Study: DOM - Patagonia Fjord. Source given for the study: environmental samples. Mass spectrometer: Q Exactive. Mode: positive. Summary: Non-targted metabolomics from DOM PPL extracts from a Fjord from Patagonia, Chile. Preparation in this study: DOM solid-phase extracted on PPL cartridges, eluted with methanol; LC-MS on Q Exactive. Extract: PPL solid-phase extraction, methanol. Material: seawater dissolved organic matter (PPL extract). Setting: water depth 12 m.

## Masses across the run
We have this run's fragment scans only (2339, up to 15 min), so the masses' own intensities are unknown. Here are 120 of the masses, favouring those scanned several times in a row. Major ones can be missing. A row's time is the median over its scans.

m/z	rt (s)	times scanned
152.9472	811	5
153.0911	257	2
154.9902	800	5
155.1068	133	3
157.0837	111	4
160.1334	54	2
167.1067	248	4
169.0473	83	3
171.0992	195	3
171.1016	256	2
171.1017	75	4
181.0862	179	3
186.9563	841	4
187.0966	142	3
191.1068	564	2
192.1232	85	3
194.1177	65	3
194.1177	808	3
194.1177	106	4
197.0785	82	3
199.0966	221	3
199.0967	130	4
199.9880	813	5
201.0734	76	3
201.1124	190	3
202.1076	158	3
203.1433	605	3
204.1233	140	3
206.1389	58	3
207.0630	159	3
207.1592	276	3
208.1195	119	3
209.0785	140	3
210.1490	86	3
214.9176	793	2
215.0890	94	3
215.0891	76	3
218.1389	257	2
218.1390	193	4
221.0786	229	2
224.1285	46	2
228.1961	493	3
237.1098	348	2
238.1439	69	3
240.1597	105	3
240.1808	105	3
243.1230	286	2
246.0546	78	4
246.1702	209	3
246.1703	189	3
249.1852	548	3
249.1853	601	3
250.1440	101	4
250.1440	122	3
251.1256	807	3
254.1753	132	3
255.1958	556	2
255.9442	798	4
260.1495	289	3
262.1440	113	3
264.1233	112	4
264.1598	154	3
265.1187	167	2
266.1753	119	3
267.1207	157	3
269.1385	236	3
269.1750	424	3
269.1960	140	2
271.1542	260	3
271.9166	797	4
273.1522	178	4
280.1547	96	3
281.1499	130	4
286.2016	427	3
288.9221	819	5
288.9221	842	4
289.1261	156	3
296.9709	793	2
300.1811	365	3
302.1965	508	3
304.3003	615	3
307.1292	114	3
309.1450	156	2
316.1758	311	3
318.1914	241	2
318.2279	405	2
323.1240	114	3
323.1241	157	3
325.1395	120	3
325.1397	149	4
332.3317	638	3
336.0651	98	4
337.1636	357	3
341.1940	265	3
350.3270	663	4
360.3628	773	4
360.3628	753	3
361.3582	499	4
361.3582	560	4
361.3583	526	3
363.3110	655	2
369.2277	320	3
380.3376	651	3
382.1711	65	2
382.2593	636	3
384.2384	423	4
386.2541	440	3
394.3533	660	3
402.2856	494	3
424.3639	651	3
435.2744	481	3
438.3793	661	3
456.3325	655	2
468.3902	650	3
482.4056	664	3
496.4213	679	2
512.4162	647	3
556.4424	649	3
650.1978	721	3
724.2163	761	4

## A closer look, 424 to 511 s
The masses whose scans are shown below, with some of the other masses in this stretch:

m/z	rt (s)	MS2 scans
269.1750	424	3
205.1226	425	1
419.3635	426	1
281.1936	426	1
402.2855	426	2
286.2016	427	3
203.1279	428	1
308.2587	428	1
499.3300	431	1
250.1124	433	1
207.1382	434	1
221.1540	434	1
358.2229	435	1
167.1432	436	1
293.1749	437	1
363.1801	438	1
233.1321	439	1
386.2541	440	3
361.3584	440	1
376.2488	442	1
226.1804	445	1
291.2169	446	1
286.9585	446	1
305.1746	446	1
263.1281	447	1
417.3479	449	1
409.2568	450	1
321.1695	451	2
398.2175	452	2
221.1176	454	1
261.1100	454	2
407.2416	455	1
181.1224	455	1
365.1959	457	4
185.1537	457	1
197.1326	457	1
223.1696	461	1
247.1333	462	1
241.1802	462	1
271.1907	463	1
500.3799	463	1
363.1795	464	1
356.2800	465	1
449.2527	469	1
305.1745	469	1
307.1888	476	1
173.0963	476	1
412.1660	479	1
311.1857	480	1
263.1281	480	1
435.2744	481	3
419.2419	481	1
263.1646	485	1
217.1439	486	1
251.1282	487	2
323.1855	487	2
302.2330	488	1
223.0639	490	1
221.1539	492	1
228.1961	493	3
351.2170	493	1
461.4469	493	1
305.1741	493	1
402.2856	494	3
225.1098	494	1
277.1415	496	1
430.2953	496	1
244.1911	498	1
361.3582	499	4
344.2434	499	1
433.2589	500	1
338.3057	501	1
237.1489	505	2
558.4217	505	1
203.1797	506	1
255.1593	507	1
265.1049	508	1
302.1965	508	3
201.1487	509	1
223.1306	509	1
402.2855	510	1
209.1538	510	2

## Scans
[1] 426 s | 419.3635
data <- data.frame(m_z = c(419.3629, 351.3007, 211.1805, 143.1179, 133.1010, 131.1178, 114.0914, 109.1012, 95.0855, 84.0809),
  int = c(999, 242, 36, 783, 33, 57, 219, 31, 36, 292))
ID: Likely formula C26H46N2O2 ([M+H]+, ion C26H47N2O2+). (p = 0.76).
Annotated peaks:
- 84.0809 C5H10N+
- 95.0855 C7H11+
- 114.0914 C6H12NO+
- 131.1178 C6H15N2O+
- 143.1179 C7H15N2O+
- 211.1805 C12H23N2O+
- 351.3007 C21H39N2O2+ (C5H8 lost)
- 419.3629 C26H47N2O2+ (precursor)

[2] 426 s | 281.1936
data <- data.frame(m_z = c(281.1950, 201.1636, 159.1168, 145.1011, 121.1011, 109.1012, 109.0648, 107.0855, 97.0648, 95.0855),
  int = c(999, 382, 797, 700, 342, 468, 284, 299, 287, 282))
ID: Low-mass fragments fit 109.1012 C8H13+, 109.0648 C7H9O+, 107.0855 C8H11+, 97.0648 C6H9O+, 95.0855 C7H11+. Formula candidates: C17H29OS+, score 0.35. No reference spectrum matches.

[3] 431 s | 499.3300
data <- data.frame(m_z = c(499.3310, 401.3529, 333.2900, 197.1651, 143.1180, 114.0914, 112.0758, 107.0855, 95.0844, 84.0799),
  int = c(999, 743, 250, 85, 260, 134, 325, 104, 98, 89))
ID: Mass differences fit H3PO4 to 401.3529. Low-mass fragments fit 143.1180 C7H15N2O+, 114.0914 C6H12NO+, 112.0758 C6H10NO+, 107.0855 C8H11+. Formula candidates: C26H48N2O5P+, score 0.49. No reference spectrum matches.

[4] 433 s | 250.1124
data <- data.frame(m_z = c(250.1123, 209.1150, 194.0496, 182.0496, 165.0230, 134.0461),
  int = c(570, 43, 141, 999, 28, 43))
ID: Tentatively N-(3-methylbut-2-enyl)-2-methylsulfanyl-7H-purin-6-amine, CSc1nc(NCC=C(C)C)c2[nH]cnc2n1 (C11H15N5S, [M+H]+). (p = 0.61).
Annotated peaks:
- 134.0461 C5H4N5+
- 182.0496 C6H8N5S+ (C5H8 lost)
- 194.0496 C7H8N5S+ (C4H8 lost)
- 250.1123 C11H16N5S+ (precursor)
Structure candidates for C11H15N5S [M+H]+, most likely first:
- N-(3-methylbut-2-enyl)-2-methylsulfanyl-7H-purin-6-amine, CSc1nc(NCC=C(C)C)c2[nH]cnc2n1 (0.61)
- other (0.39)

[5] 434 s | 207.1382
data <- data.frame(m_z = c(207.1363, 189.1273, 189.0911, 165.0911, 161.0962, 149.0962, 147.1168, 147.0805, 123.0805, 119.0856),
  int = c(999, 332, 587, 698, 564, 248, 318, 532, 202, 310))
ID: Mass differences fit H2O to 189.1273, C3H6 to 165.0911, C2H6O to 161.0962, C2H4O2 to 147.1168. Low-mass fragments fit 165.0911 C10H13O2+, 147.1168 C11H15+, 119.0856 C9H11+. Formula: undetermined. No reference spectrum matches.

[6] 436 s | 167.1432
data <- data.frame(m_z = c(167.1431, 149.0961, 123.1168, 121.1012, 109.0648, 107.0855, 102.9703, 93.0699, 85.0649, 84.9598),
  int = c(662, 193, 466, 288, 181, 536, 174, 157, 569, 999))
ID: Ion formula C11H19O+; adduct and structure open. (p = 1.00).
Annotated peaks:
- 85.0649 C5H9O+ (C6H10 lost)
- 93.0699 C7H9+ (C4H10O lost)
- 107.0855 C8H11+ (C3H8O lost)
- 109.0648 C7H9O+ (C4H10 lost)
- 123.1168 C9H15+ (C2H4O lost)
- 167.1431 C11H19O+ (precursor)
Structure candidates for C11H18O [M+H]+, most likely first:
- 2,6,6-Trimethyl-1-cyclohexene-1-acetaldehyde, CC1=C(CC=O)C(C)(C)CCC1 (0.24)
- other (0.76)

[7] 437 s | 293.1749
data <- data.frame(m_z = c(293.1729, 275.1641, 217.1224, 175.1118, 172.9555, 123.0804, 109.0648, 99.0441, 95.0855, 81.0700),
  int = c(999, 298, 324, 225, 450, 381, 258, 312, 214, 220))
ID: Mass differences fit H2O to 275.1641. Low-mass fragments fit 109.0648 C7H9O+, 99.0441 C5H7O2+, 95.0855 C7H11+, 81.0700 C6H9+. Formula: undetermined. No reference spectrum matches.

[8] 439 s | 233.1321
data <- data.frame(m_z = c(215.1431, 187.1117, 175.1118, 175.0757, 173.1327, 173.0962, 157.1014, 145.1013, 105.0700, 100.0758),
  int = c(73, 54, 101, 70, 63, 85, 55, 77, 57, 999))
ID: Tentative composition C18H17+. The call may need more than this one scan. Some main peaks are unassigned, so the spectrum may be mixed.

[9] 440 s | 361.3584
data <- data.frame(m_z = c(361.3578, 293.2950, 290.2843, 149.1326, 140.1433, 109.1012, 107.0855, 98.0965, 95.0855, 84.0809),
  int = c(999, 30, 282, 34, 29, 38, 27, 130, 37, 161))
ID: Likely formula C24H44N2 ([M+H]+, ion C24H45N2+). (p = 0.84).
Annotated peaks:
- 84.0809 C5H10N+
- 95.0855 C7H11+
- 98.0965 C6H12N+
- 107.0855 C8H11+
- 109.1012 C8H13+
- 140.1433 C9H18N+
- 149.1326 C11H17+
- 290.2843 C20H36N+ (C4H9N lost)
- 293.2950 C19H37N2+ (C5H8 lost)
- 361.3578 C24H45N2+ (precursor)

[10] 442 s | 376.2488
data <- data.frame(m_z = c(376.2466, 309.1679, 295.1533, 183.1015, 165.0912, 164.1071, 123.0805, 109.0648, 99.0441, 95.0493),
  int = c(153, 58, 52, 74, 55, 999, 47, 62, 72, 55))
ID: Likely formula C22H33NO4 ([M+H]+, ion C22H34NO4+). (p = 0.85).
Annotated peaks:
- 95.0493 C6H7O+
- 99.0441 C5H7O2+
- 109.0648 C7H9O+
- 164.1071 C10H14NO+
- 165.0912 C10H13O2+
- 183.1015 C10H15O3+
- 376.2466 C22H34NO4+ (precursor)
Structure candidates, most likely first:
- Neotuberostemonine, CCC1C2CCCCN3C(C4CC(C)C(=O)O4)CC(C4C(C)C(=O)OC14)C23 as [M+H]+ (0.12)
- Canrenoic acid, CC12CCC(=O)C=C1C=CC1C2CCC2(C)C1CCC2(O)CCC(=O)O as [M+NH4]+ (0.05)
- other (0.83)

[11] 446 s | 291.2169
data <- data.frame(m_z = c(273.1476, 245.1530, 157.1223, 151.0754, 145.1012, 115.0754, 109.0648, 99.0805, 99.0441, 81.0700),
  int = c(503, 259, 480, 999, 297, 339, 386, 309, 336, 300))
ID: Likely formula C15H30O5 ([M+H]+, ion C15H31O5+). (p = 0.81).
Annotated peaks:
- 81.0700 C6H9+
- 99.0441 C5H7O2+
- 99.0805 C6H11O+
- 109.0648 C7H9O+
- 115.0754 C6H11O2+
- 145.1012 C11H13+
- 151.0754 C9H11O2+
- 157.1223 C9H17O2+

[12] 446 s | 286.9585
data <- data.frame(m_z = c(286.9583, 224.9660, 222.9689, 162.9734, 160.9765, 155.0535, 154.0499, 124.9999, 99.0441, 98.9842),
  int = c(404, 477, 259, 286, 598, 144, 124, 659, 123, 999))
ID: Formula: undetermined. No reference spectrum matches.

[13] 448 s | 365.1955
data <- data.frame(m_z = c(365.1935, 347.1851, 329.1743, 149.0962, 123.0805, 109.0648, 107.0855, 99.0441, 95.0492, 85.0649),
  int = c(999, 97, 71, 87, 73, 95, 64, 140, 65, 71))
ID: Mass differences fit H2O to 347.1851, 2 H2O to 329.1743. Formula candidates: C20H29O6+, score 0.81. The first would be C20H28O6 as [M+H]+. If C20H29O6+: assigned ions: 347.1851 C20H27O5+, 329.1743 C20H25O4+, 109.0648 C7H9O+, 107.0855 C8H11+, 99.0441 C5H7O2+, 95.0492 C6H7O+, 85.0649 C5H9O+. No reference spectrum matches. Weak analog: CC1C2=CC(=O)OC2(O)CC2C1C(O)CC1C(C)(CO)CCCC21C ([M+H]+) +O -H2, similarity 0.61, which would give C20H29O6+.

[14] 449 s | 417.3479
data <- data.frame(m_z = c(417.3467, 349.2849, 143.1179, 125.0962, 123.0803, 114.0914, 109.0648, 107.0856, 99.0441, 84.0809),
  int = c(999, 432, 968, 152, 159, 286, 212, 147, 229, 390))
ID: Mass differences fit C5H8 to 349.2849. Formula candidates: C26H45N2O2+, score 0.73. The first would be C26H44N2O2 as [M+H]+. If C26H45N2O2+: peaks explained: 349.2849 C21H37N2O2+, 143.1179 C7H15N2O+, 125.0962 C8H13O+, 114.0914 C6H12NO+, 109.0648 C7H9O+, 107.0856 C8H11+, 99.0441 C5H7O2+, 84.0809 C5H10N+. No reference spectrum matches.

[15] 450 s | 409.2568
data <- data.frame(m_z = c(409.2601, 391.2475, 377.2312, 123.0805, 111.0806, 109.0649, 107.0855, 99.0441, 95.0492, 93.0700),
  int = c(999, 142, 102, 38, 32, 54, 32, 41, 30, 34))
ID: Mass differences fit CH4O to 377.2312. Low-mass fragments fit 111.0806 C7H11O+, 109.0649 C7H9O+, 107.0855 C8H11+, 99.0441 C5H7O2+, 95.0492 C6H7O+, 93.0700 C7H9+. Formula: undetermined. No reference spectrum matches.

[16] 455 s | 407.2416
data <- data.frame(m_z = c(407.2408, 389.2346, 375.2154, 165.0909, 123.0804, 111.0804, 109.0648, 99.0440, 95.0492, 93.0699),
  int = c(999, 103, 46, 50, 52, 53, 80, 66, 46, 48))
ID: Tentative composition C21H36NaO6+. This ion alone may not settle the call. (p = 0.59).
Annotated peaks:
- 93.0699 C7H9+
- 95.0492 C6H7O+
- 99.0440 C5H7O2+
- 109.0648 C7H9O+
- 111.0804 C7H11O+
- 165.0909 C10H13O2+
- 375.2154 C20H32NaO5+ (CH4O lost)
- 407.2408 C21H36NaO6+ (precursor)

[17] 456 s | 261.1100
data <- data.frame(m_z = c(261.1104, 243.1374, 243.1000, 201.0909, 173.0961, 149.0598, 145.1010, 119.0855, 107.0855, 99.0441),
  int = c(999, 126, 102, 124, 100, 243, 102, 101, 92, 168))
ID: Likely formula C13H18O4 ([M+Na]+, ion C13H18NaO4+). This ion alone may not settle the call. (p = 0.75).
Annotated peaks:
- 99.0441 C5H7O2+
- 107.0855 C8H11+
- 119.0855 C9H11+
- 145.1010 C11H13+
- 149.0598 C9H9O2+
- 173.0961 C12H13O+
- 201.0909 C13H13O2+
- 243.1000 C13H16NaO3+ (H2O lost)
- 261.1104 C13H18NaO4+ (precursor)

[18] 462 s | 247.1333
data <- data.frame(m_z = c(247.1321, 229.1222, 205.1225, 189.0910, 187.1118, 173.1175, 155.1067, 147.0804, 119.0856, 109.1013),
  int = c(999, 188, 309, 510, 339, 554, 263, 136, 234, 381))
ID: Ion formula C15H19O3+; adduct and structure open. (p = 1.00).
Annotated peaks:
- 109.1013 C8H13+
- 119.0856 C9H11+
- 147.0804 C10H11O+
- 155.1067 C9H15O2+ (C6H4O lost)
- 187.1118 C13H15O+ (C2H4O2 lost)
- 189.0910 C12H13O2+ (C3H6O lost)
- 205.1225 C13H17O2+ (C2H2O lost)
- 229.1222 C15H17O2+ (H2O lost)
- 247.1321 C15H19O3+ (precursor)

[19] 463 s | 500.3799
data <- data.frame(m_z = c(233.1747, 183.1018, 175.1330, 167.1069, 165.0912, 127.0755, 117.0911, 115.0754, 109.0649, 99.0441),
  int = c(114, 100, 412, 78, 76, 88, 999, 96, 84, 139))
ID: Likely PPG (8), CC(O)COC(C)COC(C)COC(C)COC(C)COC(C)COC(C)COC(C)CO or a close isomer (C24H50O9, [M+NH4]+). This scan alone may not settle the call. (p = 0.70).
Annotated peaks:
- 99.0441 C5H7O2+
- 109.0649 C7H9O+
- 115.0754 C6H11O2+
- 117.0911 C6H13O2+
- 127.0755 C7H11O2+
- 165.0912 C10H13O2+
- 167.1069 C10H15O2+
- 175.1330 C9H19O3+
- 183.1018 C10H15O3+
- 233.1747 C12H25O4+
Structure candidates for C24H50O9 [M+NH4]+, most likely first:
- PPG (8), CC(O)COC(C)COC(C)COC(C)COC(C)COC(C)COC(C)COC(C)CO (0.27)
- other (0.73)

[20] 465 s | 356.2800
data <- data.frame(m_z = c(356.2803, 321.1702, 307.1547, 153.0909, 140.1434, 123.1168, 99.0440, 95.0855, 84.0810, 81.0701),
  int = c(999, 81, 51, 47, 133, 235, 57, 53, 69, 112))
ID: Tentative composition C20H38NO4+. This scan alone may not settle the call. (p = 0.80).
Annotated peaks:
- 81.0701 C6H9+
- 84.0810 C5H10N+
- 95.0855 C7H11+
- 99.0440 C5H7O2+
- 123.1168 C9H15+
- 140.1434 C9H18N+
- 153.0909 C9H13O2+
- 356.2803 C20H38NO4+ (precursor)

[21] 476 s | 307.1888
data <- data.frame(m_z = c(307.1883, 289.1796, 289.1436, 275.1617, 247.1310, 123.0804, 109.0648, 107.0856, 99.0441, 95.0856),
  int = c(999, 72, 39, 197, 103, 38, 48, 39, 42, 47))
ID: Mass differences fit CH4O to 275.1617. Low-mass fragments fit 109.0648 C7H9O+, 107.0856 C8H11+, 99.0441 C5H7O2+, 95.0856 C7H11+. Formula: undetermined. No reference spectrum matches.

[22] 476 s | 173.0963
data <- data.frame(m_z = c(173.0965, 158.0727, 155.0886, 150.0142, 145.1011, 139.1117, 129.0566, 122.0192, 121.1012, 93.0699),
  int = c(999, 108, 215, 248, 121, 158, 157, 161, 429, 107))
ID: Ion formula C12H13O+; adduct and structure open.

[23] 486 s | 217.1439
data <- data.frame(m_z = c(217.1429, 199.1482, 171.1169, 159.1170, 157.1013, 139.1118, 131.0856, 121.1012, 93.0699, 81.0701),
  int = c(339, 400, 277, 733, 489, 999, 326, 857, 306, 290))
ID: Tentatively 10-Methoxy-10-oxodecanoic acid, COC(=O)CCCCCCCCC(=O)O or a related isomer (C11H20O4, [M+H]+). (p = 0.64).
Annotated peaks:
- 81.0701 C6H9+
- 93.0699 C7H9+
- 131.0856 C10H11+
- 139.1118 C9H15O+ (C2H6O3 lost)
- 217.1429 C11H21O4+ (precursor)
Structure candidates for C11H20O4 [M+H]+, most likely first:
- 10-Methoxy-10-oxodecanoic acid, COC(=O)CCCCCCCCC(=O)O (0.41)
- Undecanedioic acid, O=C(O)CCCCCCCCCC(=O)O (0.05)
- other (0.54)

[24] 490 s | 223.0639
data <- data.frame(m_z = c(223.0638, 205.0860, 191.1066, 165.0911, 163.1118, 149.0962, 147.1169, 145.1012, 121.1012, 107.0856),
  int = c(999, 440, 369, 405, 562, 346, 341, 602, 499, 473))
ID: Low-mass fragments fit 107.0856 C8H11+. Formula: undetermined. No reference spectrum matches.

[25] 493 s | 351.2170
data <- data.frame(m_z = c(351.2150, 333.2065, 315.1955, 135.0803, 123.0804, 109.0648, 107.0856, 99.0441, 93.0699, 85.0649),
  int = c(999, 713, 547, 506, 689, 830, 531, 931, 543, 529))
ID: Ion formula C20H31O5+; adduct and structure open. This scan alone may not settle the call. (p = 0.98).
Annotated peaks:
- 85.0649 C5H9O+
- 93.0699 C7H9+
- 99.0441 C5H7O2+
- 107.0856 C8H11+
- 109.0648 C7H9O+
- 315.1955 C20H27O3+ (2 H2O lost)
- 333.2065 C20H29O4+ (H2O lost)
- 351.2150 C20H31O5+ (precursor)

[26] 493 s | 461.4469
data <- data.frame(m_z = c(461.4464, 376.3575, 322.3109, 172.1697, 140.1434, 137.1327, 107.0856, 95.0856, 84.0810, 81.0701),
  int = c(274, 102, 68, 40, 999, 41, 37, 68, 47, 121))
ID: Tentative composition C30H57N2O+. (p = 0.77).
Annotated peaks:
- 81.0701 C6H9+
- 84.0810 C5H10N+
- 95.0856 C7H11+
- 137.1327 C10H17+
- 140.1434 C9H18N+
- 172.1697 C10H22NO+
- 322.3109 C21H40NO+
- 376.3575 C25H46NO+ (C5H11N lost)
- 461.4464 C30H57N2O+ (precursor)

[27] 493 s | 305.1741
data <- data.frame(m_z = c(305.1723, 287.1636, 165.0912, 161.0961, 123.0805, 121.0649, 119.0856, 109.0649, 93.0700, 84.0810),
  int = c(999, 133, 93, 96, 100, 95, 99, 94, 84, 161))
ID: Mass differences fit H2O to 287.1636. Low-mass fragments fit 165.0912 C10H13O2+, 121.0649 C8H9O+, 119.0856 C9H11+, 109.0649 C7H9O+, 93.0700 C7H9+, 84.0810 C5H10N+. Formula candidates: C13H26ClN4O2+, score 0.22. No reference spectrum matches.

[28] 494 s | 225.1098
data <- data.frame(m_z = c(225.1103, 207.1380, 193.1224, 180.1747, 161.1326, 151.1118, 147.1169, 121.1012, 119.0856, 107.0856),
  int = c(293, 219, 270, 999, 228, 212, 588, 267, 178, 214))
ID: Likely formula C10H18O4 ([M+Na]+, ion C10H18NaO4+). Some main peaks are unassigned, so the spectrum may be mixed.

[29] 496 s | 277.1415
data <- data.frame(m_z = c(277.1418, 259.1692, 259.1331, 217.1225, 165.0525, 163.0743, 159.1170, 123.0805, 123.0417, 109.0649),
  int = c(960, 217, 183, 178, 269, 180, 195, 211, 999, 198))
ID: Likely formula C14H22O4 ([M+Na]+, ion C14H22NaO4+). (p = 0.77).
Annotated peaks:
- 109.0649 C7H9O+
- 123.0417 C5H8NaO2+
- 159.1170 C12H15+
- 165.0525 C7H10NaO3+
- 217.1225 C14H17O2+
- 277.1418 C14H22NaO4+ (precursor)

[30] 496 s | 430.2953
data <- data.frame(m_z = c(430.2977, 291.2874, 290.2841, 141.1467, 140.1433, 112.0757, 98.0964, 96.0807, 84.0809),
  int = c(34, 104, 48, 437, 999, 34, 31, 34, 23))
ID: Ion formula C26H40NO4+; adduct and structure open. This scan alone may not settle the call. (p = 0.93).
Annotated peaks:
- 140.1433 C9H18N+
- 290.2841 C20H36N+
- 430.2977 C26H40NO4+ (precursor)

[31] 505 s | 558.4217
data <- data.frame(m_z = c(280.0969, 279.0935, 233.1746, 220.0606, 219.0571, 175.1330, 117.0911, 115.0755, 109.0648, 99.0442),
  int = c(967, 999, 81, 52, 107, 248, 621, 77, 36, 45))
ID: Ion formula C27H60NO10+; adduct and structure open.

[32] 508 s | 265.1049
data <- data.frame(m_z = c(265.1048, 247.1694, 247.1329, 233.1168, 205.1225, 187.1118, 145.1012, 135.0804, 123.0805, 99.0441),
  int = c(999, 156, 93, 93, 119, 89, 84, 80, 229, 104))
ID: Likely formula C12H18O5 ([M+Na]+, ion C12H18NaO5+). (p = 0.81).
Annotated peaks:
- 99.0441 C5H7O2+
- 145.1012 C11H13+
- 265.1048 C12H18NaO5+ (precursor)

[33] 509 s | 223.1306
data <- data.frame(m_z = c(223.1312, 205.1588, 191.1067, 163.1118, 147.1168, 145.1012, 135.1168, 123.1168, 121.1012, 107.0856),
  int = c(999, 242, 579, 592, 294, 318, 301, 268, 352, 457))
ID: Tentative composition C11H20NaO3+. (p = 0.71).
Annotated peaks:
- 107.0856 C8H11+
- 123.1168 C9H15+
- 135.1168 C10H15+
- 145.1012 C11H13+
- 147.1168 C11H15+
- 163.1118 C11H15O+
- 223.1312 C11H20NaO3+ (precursor)

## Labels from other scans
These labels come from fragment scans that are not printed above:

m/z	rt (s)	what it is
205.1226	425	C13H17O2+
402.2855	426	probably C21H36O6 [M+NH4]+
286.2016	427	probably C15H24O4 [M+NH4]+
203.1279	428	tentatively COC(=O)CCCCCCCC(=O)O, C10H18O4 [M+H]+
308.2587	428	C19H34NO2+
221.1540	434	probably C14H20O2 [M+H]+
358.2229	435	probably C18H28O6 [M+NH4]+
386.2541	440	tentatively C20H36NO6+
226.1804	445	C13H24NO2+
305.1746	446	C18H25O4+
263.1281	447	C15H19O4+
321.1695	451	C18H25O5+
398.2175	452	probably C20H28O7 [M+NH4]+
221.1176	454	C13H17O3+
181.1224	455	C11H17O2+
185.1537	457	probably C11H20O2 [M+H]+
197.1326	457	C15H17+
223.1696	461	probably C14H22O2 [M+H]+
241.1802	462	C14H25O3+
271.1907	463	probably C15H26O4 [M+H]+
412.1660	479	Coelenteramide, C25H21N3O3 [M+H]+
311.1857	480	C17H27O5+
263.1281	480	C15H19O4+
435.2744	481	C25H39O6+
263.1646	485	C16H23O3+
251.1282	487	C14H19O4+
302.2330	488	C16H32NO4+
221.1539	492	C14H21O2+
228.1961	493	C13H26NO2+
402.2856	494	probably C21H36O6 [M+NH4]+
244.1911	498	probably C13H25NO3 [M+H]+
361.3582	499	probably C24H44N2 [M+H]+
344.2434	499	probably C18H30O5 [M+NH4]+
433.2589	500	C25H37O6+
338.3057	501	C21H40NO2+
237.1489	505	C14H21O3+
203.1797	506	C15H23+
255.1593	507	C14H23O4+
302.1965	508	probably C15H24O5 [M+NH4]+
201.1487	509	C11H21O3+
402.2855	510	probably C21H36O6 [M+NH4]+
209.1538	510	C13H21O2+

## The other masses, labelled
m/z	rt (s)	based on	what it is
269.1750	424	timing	probably [M+H]+ of the molecule that gives 286.2016 (C15H24O4)
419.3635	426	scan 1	probably C26H46N2O2 [M+H]+
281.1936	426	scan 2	unknown
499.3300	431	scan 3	unknown
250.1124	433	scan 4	tentatively N-(3-methylbut-2-enyl)-2-methylsulfanyl-7H-purin-6-amine, C11H15N5S [M+H]+
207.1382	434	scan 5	unknown
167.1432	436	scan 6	C11H19O+
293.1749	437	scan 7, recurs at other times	unknown (perhaps background, or a peak's tail)
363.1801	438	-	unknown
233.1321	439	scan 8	tentatively C18H17+ (the spectrum may be mixed)
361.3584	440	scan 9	probably C24H44N2 [M+H]+
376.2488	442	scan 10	probably C22H33NO4 [M+H]+
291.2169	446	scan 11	probably C15H30O5 [M+H]+
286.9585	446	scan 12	unknown
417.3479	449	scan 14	unknown
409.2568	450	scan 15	unknown
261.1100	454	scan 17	probably C13H18O4 [M+Na]+
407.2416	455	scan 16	tentatively C21H36NaO6+
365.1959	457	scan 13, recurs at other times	unknown (perhaps background, or a peak's tail)
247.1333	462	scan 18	C15H19O3+
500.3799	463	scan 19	likely PPG (8) or an isomer, C24H50O9 [M+NH4]+, usually a lab contaminant
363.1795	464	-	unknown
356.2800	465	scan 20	tentatively C20H38NO4+
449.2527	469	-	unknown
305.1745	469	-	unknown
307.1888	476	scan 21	unknown
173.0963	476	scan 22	probably C12H13O+
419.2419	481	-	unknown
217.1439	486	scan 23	tentatively 10-Methoxy-10-oxodecanoic acid or an isomer, C11H20O4 [M+H]+, usually a lab contaminant
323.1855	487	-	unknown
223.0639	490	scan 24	unknown
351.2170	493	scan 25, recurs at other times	probably C20H31O5+ (perhaps background, or a peak's tail)
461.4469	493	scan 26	tentatively C30H57N2O+
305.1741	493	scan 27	unknown
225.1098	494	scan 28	probably C10H18O4 [M+Na]+ (the spectrum may be mixed)
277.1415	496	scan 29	probably C14H22O4 [M+Na]+
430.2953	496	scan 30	probably C26H40NO4+
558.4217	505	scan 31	probably C27H60NO10+
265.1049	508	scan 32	probably C12H18O5 [M+Na]+
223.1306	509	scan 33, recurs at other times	tentatively C11H20NaO3+ (perhaps background, or a peak's tail)

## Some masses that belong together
- At 427 s, 2 masses probably come from one molecule, C15H24O4: 286.2016 [M+NH4]+ and 269.1750 [M+H]+.